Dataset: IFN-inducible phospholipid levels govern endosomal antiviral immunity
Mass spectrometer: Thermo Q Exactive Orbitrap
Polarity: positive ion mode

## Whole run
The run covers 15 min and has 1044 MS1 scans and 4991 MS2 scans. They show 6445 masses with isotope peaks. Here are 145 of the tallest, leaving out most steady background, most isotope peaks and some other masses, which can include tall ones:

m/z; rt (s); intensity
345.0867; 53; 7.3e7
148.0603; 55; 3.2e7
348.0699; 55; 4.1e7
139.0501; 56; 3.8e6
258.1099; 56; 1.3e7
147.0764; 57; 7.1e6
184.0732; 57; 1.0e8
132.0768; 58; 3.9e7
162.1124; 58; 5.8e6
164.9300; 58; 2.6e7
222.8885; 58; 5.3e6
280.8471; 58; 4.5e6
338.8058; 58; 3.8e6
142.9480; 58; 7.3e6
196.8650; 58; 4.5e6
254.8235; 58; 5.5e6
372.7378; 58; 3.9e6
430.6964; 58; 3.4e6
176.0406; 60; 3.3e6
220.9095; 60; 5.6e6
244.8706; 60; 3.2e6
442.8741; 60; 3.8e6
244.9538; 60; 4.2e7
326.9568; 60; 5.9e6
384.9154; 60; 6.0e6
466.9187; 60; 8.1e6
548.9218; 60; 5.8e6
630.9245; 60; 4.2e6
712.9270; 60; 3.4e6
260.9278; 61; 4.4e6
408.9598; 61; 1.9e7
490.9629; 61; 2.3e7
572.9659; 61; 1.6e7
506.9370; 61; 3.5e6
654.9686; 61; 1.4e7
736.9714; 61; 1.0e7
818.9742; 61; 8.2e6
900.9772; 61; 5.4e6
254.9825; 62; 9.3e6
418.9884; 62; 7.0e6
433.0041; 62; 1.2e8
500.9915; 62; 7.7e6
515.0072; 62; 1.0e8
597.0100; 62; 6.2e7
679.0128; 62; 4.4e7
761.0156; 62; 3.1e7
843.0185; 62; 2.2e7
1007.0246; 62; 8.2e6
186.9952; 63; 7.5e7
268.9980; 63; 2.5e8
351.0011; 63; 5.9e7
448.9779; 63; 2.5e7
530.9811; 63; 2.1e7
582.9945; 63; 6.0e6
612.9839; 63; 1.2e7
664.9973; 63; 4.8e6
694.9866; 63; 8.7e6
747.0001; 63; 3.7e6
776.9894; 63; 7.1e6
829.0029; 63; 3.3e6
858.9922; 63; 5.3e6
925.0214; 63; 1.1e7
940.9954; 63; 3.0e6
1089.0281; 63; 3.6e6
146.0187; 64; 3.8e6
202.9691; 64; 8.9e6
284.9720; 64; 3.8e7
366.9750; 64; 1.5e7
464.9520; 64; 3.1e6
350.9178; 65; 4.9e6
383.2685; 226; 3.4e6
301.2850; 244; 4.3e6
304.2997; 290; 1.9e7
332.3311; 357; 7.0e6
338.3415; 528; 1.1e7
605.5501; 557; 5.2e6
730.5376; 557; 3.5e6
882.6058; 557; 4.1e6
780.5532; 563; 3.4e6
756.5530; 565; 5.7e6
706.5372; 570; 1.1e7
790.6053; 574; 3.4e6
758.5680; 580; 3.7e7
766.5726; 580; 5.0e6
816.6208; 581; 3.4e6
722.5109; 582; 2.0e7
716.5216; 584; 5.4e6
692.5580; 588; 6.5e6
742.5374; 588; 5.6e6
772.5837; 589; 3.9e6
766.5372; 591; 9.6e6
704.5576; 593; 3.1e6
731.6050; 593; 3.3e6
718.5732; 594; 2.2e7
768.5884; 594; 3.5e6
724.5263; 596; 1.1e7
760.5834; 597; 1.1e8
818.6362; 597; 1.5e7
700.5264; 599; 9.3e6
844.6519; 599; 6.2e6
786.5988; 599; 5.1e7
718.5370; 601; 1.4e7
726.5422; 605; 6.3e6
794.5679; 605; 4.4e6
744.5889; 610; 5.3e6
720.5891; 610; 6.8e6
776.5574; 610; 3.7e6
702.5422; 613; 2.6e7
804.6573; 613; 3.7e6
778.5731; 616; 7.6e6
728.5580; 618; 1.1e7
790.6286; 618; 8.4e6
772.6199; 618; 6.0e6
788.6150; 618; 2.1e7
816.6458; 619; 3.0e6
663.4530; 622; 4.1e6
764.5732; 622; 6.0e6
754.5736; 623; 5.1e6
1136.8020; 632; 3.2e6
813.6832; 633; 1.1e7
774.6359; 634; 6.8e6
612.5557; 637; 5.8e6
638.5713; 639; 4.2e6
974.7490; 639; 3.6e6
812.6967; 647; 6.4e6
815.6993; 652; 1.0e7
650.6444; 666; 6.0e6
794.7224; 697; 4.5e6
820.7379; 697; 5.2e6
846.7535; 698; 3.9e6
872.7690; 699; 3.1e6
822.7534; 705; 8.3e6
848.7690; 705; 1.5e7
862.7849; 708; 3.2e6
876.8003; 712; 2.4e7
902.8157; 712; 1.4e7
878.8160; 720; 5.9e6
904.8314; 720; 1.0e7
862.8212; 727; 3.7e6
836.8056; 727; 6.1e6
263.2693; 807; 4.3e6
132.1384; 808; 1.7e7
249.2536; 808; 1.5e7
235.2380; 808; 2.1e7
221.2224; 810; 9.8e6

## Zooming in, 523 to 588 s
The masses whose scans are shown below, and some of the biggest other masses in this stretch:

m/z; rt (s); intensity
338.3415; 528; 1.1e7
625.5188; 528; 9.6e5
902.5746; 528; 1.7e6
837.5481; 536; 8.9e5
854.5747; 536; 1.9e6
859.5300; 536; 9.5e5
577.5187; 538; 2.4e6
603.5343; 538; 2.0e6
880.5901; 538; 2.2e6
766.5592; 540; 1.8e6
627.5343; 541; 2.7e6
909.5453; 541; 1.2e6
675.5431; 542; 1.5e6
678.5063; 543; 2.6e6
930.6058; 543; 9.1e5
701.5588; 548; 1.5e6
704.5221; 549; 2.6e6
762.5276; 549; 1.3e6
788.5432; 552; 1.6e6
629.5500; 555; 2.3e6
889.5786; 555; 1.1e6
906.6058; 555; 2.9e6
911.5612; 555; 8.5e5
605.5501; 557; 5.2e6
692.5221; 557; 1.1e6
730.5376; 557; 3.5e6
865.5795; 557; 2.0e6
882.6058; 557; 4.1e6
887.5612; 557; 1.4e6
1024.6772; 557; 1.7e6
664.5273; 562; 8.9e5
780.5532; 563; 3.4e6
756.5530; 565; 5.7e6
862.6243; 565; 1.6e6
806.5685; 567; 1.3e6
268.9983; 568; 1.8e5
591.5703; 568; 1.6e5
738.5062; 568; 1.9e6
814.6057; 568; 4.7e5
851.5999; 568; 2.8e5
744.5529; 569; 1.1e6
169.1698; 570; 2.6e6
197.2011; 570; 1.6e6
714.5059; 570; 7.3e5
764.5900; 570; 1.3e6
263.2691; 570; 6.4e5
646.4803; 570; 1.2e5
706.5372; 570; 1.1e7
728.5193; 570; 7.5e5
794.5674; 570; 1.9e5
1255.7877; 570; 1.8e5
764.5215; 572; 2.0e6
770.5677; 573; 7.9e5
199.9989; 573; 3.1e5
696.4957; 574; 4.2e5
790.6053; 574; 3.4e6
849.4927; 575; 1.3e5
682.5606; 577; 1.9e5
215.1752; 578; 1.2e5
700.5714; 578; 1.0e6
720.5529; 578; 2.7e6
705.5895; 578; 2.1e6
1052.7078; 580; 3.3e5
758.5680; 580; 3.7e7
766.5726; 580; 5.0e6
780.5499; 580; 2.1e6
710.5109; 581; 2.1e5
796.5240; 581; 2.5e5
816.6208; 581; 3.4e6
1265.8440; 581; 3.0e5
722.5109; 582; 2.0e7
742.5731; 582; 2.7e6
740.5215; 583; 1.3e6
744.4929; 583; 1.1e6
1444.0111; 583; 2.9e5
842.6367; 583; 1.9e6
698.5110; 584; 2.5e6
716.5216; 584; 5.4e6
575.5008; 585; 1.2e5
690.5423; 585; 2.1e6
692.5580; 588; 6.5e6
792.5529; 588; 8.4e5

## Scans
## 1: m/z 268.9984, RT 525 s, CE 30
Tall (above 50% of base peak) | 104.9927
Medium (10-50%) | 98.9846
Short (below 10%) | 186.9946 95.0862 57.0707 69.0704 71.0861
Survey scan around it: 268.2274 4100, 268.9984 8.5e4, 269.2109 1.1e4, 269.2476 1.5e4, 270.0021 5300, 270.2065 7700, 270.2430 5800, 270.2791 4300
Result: Reads as salt cluster ion (C6H9O6Na4+). Estimated probability 0.97.

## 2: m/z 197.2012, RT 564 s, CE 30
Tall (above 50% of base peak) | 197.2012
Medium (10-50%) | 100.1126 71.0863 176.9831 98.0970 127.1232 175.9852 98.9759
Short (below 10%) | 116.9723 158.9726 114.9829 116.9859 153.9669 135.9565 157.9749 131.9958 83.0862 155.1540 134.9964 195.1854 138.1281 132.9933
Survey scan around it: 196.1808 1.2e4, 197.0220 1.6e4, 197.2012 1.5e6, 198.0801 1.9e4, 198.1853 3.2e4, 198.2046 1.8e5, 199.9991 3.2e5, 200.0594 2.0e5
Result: Ion formula probably C12H25N2+. This spectrum alone may not be enough to confirm it.

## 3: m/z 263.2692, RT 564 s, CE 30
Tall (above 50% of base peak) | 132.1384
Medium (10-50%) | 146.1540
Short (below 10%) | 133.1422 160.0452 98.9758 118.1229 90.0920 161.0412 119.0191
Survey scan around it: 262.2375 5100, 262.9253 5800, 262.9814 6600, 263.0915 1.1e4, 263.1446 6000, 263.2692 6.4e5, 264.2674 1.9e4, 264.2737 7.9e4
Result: Likely formula C7H17NO ([2M+H]+, ion C14H35N2O2+). This ion alone may not settle the call. Estimated probability 0.73.
Assigned peaks:
m/z 132.1384 C7H18NO+ (loss of C7H17NO)
m/z 146.1540 C8H20NO+ (loss of C6H15NO)

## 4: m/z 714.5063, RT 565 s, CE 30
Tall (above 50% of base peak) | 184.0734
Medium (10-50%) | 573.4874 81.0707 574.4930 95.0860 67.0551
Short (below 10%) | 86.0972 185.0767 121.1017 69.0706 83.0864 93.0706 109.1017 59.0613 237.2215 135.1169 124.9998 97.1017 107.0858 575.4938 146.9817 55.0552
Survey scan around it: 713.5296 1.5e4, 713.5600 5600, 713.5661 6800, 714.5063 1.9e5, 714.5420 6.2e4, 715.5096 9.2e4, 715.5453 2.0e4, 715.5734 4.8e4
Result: Ion formula probably C37H74NNaO8P+. This ion alone may not settle the call. Estimated probability 0.73.
Assigned peaks:
m/z 67.0551 C5H7+
m/z 69.0706 C5H9+
m/z 81.0707 C6H9+
m/z 83.0864 C6H11+
m/z 86.0972 C5H12N+
m/z 93.0706 C7H9+
m/z 95.0860 C7H11+
m/z 109.1017 C8H13+
m/z 121.1017 C9H13+
m/z 573.4874 C35H66NaO4+ (loss of C2H8NO4P)

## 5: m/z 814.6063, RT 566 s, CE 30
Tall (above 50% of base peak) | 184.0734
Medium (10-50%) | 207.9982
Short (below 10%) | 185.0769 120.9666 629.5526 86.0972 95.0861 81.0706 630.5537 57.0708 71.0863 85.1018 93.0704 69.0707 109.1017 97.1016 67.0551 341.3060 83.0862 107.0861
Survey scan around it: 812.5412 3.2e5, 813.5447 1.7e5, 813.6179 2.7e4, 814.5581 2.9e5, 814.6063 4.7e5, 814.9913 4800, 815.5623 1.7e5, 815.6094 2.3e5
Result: Small ions: 95.0861 C7H11+, 86.0972 C5H12N+. Formula: undetermined. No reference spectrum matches.

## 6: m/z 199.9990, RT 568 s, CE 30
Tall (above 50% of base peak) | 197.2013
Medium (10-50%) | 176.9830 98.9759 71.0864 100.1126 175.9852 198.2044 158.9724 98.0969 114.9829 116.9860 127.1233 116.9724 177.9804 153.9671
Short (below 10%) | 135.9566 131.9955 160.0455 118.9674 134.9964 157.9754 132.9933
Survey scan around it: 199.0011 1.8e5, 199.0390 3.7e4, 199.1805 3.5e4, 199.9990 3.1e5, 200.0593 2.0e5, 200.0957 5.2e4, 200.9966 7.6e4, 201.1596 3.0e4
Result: Formula: undetermined. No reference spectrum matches. The spectrum may be mixed.

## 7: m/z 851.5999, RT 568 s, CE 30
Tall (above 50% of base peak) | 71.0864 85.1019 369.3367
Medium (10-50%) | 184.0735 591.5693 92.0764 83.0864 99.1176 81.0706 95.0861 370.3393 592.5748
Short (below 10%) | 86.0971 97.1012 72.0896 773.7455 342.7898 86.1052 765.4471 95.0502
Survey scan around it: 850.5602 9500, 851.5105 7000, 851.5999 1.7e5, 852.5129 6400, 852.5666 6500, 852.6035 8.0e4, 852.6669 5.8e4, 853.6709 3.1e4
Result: Small ions: 99.1176 C7H15+, 97.1012 C7H13+, 95.0861 C7H11+, 86.0971 C5H12N+, 85.1019 C6H13+, 83.0864 C6H11+, 81.0706 C6H9+, 71.0864 C5H11+. Formula: undetermined. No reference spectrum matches.

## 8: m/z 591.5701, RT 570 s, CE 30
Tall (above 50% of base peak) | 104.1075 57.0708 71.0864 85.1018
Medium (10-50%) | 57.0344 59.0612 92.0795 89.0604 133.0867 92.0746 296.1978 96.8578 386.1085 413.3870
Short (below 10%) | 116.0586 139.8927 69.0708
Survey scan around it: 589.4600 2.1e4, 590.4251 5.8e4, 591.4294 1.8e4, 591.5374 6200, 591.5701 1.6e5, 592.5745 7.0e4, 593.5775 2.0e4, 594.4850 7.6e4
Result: Small ions: 133.0867 C6H13O3+, 104.1075 C5H14NO+, 89.0604 C4H9O2+, 85.1018 C6H13+, 71.0864 C5H11+. Commonly read as 104.1075 (choline), 89.0604 (polyethylene glycol unit), though other structures fit. Formula: undetermined. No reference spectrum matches.

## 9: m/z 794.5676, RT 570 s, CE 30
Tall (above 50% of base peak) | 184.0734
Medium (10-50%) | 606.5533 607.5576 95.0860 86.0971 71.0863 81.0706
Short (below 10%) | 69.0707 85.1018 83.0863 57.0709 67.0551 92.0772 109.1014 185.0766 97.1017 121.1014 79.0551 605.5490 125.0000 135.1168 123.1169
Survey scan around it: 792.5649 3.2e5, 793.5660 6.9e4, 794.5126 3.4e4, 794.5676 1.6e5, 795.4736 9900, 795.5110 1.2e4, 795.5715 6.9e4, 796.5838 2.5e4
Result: Ion formula probably C45H81NO8P+.
Assigned peaks:
m/z 57.0709 C4H9+
m/z 67.0551 C5H7+
m/z 69.0707 C5H9+
m/z 71.0863 C5H11+
m/z 79.0551 C6H7+
m/z 81.0706 C6H9+
m/z 83.0863 C6H11+
m/z 85.1018 C6H13+
m/z 86.0971 C5H12N+
m/z 95.0860 C7H11+
m/z 97.1017 C7H13+
m/z 109.1014 C8H13+
m/z 121.1014 C9H13+
m/z 184.0734 C5H15NO4P+

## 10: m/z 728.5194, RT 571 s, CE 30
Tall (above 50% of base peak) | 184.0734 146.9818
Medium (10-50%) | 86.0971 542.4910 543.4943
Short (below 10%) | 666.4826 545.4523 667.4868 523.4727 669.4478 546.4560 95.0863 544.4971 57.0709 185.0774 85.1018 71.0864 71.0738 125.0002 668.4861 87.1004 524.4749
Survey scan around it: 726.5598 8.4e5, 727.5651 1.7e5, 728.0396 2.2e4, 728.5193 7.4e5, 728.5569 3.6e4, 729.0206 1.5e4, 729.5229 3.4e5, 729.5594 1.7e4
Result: Ion formula probably C38H76NNaO8P+. Estimated probability 0.87.
Assigned peaks:
m/z 86.0971 C5H12N+
m/z 146.9818 C2H5NaO4P+

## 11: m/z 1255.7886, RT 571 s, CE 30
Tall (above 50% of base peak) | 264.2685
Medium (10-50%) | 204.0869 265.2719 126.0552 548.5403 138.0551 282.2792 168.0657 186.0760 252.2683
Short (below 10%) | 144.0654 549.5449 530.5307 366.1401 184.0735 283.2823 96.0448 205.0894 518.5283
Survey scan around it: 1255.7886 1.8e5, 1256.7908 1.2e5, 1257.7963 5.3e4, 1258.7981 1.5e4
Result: The ion is C62H115N2O23+.

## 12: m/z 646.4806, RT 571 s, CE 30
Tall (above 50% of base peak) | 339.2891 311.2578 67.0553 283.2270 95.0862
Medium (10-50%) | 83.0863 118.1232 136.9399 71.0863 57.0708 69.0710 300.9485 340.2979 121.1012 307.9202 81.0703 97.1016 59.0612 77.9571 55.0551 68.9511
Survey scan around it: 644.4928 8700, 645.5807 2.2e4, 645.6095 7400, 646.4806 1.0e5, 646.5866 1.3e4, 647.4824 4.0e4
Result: Ion formula probably C35H69NO7P+. Estimated probability 0.59.
Assigned peaks:
m/z 55.0551 C4H7+
m/z 57.0708 C4H9+
m/z 67.0553 C5H7+
m/z 69.0710 C5H9+
m/z 71.0863 C5H11+
m/z 81.0703 C6H9+
m/z 83.0863 C6H11+
m/z 95.0862 C7H11+
m/z 97.1016 C7H13+
m/z 118.1232 C6H16NO+
m/z 121.1012 C9H13+
m/z 283.2270 C17H31O3+

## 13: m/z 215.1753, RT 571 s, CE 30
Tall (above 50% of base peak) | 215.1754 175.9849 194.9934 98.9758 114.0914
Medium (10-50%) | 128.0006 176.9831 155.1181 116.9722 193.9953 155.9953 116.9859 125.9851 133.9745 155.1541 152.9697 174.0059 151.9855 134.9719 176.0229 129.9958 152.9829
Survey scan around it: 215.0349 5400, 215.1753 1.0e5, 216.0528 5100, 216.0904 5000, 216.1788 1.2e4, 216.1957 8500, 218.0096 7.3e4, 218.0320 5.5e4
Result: Ion formula probably C11H23N2O2+. This spectrum alone may not be enough to confirm it. Much of the strong signal is not assigned to this ion.

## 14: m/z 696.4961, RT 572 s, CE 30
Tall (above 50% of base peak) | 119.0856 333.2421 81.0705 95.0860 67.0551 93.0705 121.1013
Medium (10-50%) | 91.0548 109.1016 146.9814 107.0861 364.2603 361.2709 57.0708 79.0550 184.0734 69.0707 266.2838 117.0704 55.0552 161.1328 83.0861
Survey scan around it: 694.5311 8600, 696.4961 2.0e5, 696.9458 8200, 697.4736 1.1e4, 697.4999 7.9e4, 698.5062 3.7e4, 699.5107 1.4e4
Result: Ion formula probably C39H71NO7P+. This ion alone may not settle the call. Estimated probability 0.78.
Assigned peaks:
m/z 55.0552 C4H7+
m/z 57.0708 C4H9+
m/z 67.0551 C5H7+
m/z 69.0707 C5H9+
m/z 79.0550 C6H7+
m/z 81.0705 C6H9+
m/z 83.0861 C6H11+
m/z 91.0548 C7H7+
m/z 93.0705 C7H9+
m/z 95.0860 C7H11+
m/z 107.0861 C8H11+
m/z 109.1016 C8H13+
m/z 117.0704 C9H9+
m/z 119.0856 C9H11+
m/z 121.1013 C9H13+
m/z 161.1328 C12H17+
m/z 184.0734 C5H15NO4P+

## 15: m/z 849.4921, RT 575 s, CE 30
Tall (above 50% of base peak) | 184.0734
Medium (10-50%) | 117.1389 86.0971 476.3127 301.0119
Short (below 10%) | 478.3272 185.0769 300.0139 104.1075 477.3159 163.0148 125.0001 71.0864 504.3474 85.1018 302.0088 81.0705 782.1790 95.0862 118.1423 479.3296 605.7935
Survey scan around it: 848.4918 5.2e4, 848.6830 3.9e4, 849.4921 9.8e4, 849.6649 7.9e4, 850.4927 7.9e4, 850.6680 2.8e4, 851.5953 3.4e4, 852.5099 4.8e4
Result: Small ions: 117.1389 C6H17N2+, 104.1075 C5H14NO+, 86.0971 C5H12N+. Formula: undetermined. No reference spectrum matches.

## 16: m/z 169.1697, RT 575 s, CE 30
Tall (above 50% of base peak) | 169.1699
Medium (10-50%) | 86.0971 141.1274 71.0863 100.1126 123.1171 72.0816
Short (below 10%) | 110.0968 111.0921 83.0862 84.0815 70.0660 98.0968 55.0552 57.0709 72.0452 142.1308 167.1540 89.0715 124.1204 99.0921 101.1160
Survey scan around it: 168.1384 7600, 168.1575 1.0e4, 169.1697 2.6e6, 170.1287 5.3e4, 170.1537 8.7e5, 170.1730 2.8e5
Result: Ion formula probably C10H21N2+. Estimated probability 0.56.
Assigned peaks:
m/z 55.0552 C4H7+ (loss of C6H14N2)
m/z 57.0709 C4H9+ (loss of C6H12N2)
m/z 70.0660 C4H8N+ (loss of C6H13N)
m/z 71.0863 C5H11+ (loss of C5H10N2)
m/z 72.0816 C4H10N+ (loss of C6H11N)
m/z 83.0862 C6H11+ (loss of C4H10N2)
m/z 84.0815 C5H10N+ (loss of C5H11N)
m/z 86.0971 C5H12N+ (loss of C5H9N)
m/z 98.0968 C6H12N+ (loss of C4H9N)
m/z 99.0921 C5H11N2+ (loss of C5H10)
m/z 100.1126 C6H14N+ (loss of C4H7N)
m/z 110.0968 C7H12N+ (loss of C3H9N)
m/z 111.0921 C6H11N2+ (loss of C4H10)
m/z 123.1171 C9H15+ (loss of CH6N2)
m/z 169.1699 C10H21N2+ (precursor)

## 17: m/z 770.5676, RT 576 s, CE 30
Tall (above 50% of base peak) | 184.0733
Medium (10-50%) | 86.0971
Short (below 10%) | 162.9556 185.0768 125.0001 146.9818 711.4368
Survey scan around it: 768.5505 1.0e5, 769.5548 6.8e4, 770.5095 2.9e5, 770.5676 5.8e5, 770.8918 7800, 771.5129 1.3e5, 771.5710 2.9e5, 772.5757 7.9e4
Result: Ion formula probably C43H81NO8P+.
Assigned peaks:
m/z 86.0971 C5H12N+
m/z 184.0733 C5H15NO4P+

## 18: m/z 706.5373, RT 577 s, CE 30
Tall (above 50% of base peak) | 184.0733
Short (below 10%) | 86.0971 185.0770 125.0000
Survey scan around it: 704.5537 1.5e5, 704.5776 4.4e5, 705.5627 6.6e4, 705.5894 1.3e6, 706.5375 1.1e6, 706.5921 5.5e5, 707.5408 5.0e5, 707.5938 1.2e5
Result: PC 30:0, C38H76NO8P, [M+H]+; phosphatidylcholine by its class-specific fragments. Only the total of carbons and double bonds is known.
Assigned peaks:
m/z 86.0971 C5H12N+
m/z 184.0733 C5H15NO4P+

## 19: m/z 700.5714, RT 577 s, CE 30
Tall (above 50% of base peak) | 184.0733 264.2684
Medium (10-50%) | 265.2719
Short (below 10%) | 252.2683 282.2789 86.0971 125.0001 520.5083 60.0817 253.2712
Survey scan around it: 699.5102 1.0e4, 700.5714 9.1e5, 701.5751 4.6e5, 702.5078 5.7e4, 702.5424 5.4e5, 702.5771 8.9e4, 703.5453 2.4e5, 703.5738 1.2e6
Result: hexosylceramide; HexCer 18:1;O2/16:0; C40H77NO8; [M+H]+.

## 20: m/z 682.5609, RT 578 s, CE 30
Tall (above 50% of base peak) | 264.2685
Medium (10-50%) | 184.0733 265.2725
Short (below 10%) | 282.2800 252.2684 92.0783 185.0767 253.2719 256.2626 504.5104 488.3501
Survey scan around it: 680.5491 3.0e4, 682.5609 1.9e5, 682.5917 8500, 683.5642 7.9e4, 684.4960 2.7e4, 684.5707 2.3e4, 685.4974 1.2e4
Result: Elutes with scan 19, and together they fit one molecule, C40H77NO8, as [M+H]+ there and [M+H-H2O]+ here. That would make the ion C40H76NO7+.

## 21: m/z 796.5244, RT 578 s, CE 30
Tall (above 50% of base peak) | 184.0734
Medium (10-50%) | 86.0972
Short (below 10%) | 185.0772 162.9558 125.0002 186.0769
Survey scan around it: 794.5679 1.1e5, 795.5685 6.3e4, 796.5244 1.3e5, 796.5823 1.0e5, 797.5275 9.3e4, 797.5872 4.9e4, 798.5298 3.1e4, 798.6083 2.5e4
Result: A weak lead: PC 34:2, C42H80NO8P, [M+K]+. This ion alone may not settle the call. Estimated probability 0.50.
Assigned peaks:
m/z 86.0972 C5H12N+
m/z 162.9558 C2H5KO4P+

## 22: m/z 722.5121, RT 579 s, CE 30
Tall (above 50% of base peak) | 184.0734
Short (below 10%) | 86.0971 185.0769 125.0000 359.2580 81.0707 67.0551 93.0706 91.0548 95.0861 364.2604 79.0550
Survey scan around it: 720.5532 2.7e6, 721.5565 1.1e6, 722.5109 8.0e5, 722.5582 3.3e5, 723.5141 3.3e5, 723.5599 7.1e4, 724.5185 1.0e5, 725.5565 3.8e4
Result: Ion formula probably C41H73NO7P+. Estimated probability 0.87.
Assigned peaks:
m/z 86.0971 C5H12N+
m/z 184.0734 C5H15NO4P+

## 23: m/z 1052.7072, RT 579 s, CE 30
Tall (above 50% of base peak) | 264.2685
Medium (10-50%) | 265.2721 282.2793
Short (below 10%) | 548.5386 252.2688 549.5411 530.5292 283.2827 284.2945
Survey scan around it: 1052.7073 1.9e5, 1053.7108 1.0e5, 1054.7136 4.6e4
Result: The ion is C54H102NO18+.

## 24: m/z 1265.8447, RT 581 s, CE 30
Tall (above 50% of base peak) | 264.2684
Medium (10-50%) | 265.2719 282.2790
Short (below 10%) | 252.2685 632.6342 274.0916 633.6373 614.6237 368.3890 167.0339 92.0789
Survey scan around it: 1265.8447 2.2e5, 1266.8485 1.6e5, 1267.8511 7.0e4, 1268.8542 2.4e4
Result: The ion is C65H121N2O21+.

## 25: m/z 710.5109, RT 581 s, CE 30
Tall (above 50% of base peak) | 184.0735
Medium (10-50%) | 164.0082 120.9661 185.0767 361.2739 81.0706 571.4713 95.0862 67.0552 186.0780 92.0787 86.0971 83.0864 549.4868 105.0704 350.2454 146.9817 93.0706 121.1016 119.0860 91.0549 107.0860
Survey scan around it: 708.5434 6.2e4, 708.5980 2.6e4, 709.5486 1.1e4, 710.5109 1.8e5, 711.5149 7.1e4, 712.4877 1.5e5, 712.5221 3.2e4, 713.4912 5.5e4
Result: Small ions: 121.1016 C9H13+, 119.0860 C9H11+, 107.0860 C8H11+, 105.0704 C8H9+, 95.0862 C7H11+, 93.0706 C7H9+, 91.0549 C7H7+, 86.0971 C5H12N+, 83.0864 C6H11+, 81.0706 C6H9+. Formula: undetermined. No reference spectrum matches.

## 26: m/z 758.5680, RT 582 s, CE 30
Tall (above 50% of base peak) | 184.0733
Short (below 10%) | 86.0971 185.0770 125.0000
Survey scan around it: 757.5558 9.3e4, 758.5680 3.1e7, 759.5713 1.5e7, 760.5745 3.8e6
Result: Elutes with scan 21, and the two masses fit one molecule, C42H80NO8P, as [M+K]+ there and [M+H]+ here. Level 3: PC 34:2 | C42H80NO8P | [M+H]+.
Assigned peaks:
m/z 86.0971 C5H12N+
m/z 184.0733 C5H15NO4P+

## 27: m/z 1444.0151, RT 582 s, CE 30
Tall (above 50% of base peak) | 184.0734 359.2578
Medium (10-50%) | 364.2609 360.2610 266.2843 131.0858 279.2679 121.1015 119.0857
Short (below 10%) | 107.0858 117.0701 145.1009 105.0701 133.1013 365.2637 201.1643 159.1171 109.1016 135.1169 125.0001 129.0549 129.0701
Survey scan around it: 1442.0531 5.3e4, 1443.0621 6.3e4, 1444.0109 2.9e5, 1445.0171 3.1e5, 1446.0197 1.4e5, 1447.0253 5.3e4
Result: Appears at about the same time as scan 22, and together they fit one molecule, C41H72NO7P, as [M+H]+ there and [2M+H]+ here. The ion is then C82H145N2O14P2+.

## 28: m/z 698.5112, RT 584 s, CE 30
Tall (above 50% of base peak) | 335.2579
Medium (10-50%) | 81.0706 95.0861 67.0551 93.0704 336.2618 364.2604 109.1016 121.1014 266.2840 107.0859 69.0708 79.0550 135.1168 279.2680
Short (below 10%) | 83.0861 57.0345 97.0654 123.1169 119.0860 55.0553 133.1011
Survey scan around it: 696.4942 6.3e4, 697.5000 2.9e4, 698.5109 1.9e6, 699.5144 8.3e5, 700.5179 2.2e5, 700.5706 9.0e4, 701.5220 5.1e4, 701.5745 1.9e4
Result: The ion is C39H73NO7P+. Estimated probability 0.99. Likely class: Glycerophospholipids.
Assigned peaks:
m/z 55.0553 C4H7+
m/z 57.0345 C3H5O+
m/z 67.0551 C5H7+
m/z 69.0708 C5H9+
m/z 79.0550 C6H7+
m/z 81.0706 C6H9+
m/z 83.0861 C6H11+
m/z 93.0704 C7H9+
m/z 95.0861 C7H11+
m/z 97.0654 C6H9O+
m/z 107.0859 C8H11+
m/z 109.1016 C8H13+
m/z 119.0860 C9H11+
m/z 121.1014 C9H13+
m/z 123.1169 C9H15+
m/z 133.1011 C10H13+
m/z 135.1168 C10H15+

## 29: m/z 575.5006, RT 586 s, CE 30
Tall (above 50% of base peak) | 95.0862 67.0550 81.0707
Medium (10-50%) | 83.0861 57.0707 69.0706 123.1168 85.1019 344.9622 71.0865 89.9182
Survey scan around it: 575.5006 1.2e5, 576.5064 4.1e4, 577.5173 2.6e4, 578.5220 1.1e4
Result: Likely formula C37H68O5 ([M+H-H2O]+, ion C37H67O4+). Estimated probability 0.88.
Assigned peaks:
m/z 57.0707 C4H9+
m/z 67.0550 C5H7+
m/z 69.0706 C5H9+
m/z 71.0865 C5H11+
m/z 81.0707 C6H9+
m/z 83.0861 C6H11+
m/z 85.1019 C6H13+
m/z 95.0862 C7H11+
m/z 123.1168 C9H15+

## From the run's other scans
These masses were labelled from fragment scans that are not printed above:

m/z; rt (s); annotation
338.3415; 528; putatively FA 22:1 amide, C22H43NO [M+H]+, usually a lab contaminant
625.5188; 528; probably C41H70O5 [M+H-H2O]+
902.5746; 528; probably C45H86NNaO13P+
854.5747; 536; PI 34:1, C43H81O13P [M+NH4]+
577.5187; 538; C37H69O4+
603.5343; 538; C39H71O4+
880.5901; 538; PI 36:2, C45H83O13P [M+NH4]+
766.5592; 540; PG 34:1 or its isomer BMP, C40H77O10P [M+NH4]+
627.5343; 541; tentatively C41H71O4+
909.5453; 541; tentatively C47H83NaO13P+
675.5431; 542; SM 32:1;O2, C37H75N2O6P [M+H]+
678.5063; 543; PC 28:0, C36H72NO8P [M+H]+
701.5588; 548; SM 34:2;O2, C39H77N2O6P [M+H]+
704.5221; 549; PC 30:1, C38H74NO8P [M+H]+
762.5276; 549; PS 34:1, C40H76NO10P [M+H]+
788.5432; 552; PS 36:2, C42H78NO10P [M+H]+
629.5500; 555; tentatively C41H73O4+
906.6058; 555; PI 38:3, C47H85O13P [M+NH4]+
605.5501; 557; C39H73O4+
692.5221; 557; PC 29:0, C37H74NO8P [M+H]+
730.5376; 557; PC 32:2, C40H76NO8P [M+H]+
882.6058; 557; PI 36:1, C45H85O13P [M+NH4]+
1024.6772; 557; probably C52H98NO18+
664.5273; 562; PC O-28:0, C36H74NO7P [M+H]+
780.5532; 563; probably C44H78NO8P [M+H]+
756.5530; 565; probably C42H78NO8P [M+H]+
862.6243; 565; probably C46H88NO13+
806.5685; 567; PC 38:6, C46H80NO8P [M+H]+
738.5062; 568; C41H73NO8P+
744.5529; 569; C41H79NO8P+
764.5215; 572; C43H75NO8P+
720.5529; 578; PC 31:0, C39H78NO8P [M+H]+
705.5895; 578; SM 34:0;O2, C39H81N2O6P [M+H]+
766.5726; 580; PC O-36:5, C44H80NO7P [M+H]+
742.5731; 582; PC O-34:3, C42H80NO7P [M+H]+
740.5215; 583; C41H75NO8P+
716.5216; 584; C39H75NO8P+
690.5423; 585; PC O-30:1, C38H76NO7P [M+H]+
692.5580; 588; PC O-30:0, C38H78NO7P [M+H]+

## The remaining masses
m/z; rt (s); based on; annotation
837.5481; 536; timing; probably [M+H]+ of the molecule that gives 854.5747 (PI 34:1)
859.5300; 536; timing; probably [M+Na]+ of the molecule that gives 854.5747 (PI 34:1)
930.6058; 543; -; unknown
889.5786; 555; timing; probably [M+H]+ of the molecule that gives 906.6058 (PI 38:3)
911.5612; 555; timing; probably [M+Na]+ of the molecule that gives 906.6058 (PI 38:3)
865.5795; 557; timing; probably [M+H]+ of the molecule that gives 882.6058 (PI 36:1)
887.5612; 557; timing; probably [M+Na]+ of the molecule that gives 882.6058 (PI 36:1)
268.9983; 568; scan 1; probably a salt cluster ion
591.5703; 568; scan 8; unknown
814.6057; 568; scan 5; unknown
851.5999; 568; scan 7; unknown
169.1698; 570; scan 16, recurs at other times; tentatively C10H21N2+ (perhaps background, or a peak's tail)
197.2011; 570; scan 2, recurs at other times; tentatively C12H25N2+ (perhaps background, or a peak's tail)
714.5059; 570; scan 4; tentatively C37H74NNaO8P+
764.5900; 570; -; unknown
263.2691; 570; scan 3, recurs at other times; probably C7H17NO [2M+H]+ (perhaps background, or a peak's tail)
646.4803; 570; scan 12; tentatively C35H69NO7P+
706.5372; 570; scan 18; PC 30:0, C38H76NO8P [M+H]+
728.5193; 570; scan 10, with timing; probably [M+Na]+ of the molecule that gives 706.5372 (PC 30:0)
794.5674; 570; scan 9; tentatively C45H81NO8P+
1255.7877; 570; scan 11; probably C62H115N2O23+
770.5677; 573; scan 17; tentatively C43H81NO8P+
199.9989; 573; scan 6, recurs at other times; unknown (perhaps background, or a peak's tail)
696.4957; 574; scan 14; tentatively C39H71NO7P+
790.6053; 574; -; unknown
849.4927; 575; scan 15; unknown
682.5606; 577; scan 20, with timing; probably [M+H-H2O]+ of the molecule that gives 700.5714 (HexCer 18:1;O2/16:0)
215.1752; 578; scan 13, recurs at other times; tentatively C11H23N2O2+ (the spectrum may be mixed) (perhaps background, or a peak's tail)
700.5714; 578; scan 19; HexCer 18:1;O2/16:0, C40H77NO8 [M+H]+
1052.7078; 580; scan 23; probably C54H102NO18+
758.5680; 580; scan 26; PC 34:2, C42H80NO8P [M+H]+
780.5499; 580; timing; probably [M+Na]+ of the molecule that gives 758.5680 (PC 34:2)
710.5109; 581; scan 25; unknown
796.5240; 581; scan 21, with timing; probably [M+K]+ of the molecule that gives 758.5680 (PC 34:2)
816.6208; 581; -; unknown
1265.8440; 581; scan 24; probably C65H121N2O21+
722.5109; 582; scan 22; tentatively C41H73NO7P+
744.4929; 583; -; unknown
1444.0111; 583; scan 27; tentatively C82H145N2O14P2+
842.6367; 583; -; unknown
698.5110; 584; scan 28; C39H73NO7P+
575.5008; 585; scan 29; probably C37H68O5 [M+H-H2O]+
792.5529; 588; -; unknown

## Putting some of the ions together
- At 536 s, 3 masses probably come from one molecule, PI 34:1 (C43H81O13P): 854.5747 [M+NH4]+, 837.5481 [M+H]+ and 859.5300 [M+Na]+.
- At 555 s, 3 masses probably come from one molecule, PI 38:3 (C47H85O13P): 906.6058 [M+NH4]+, 889.5786 [M+H]+ and 911.5612 [M+Na]+.
- At 557 s, 3 masses probably come from one molecule, PI 36:1 (C45H85O13P): 882.6058 [M+NH4]+, 865.5795 [M+H]+ and 887.5612 [M+Na]+.
- At 570 s, 2 masses probably come from one molecule, PC 30:0 (C38H76NO8P): 706.5372 [M+H]+ and 728.5193 [M+Na]+.
- At 578 s, 2 masses probably come from one molecule, HexCer 18:1;O2/16:0 (C40H77NO8): 700.5714 [M+H]+ and 682.5606 [M+H-H2O]+.
- At 580 s, 3 masses probably come from one molecule, PC 34:2 (C42H80NO8P): 758.5680 [M+H]+, 780.5499 [M+Na]+ and 796.5240 [M+K]+.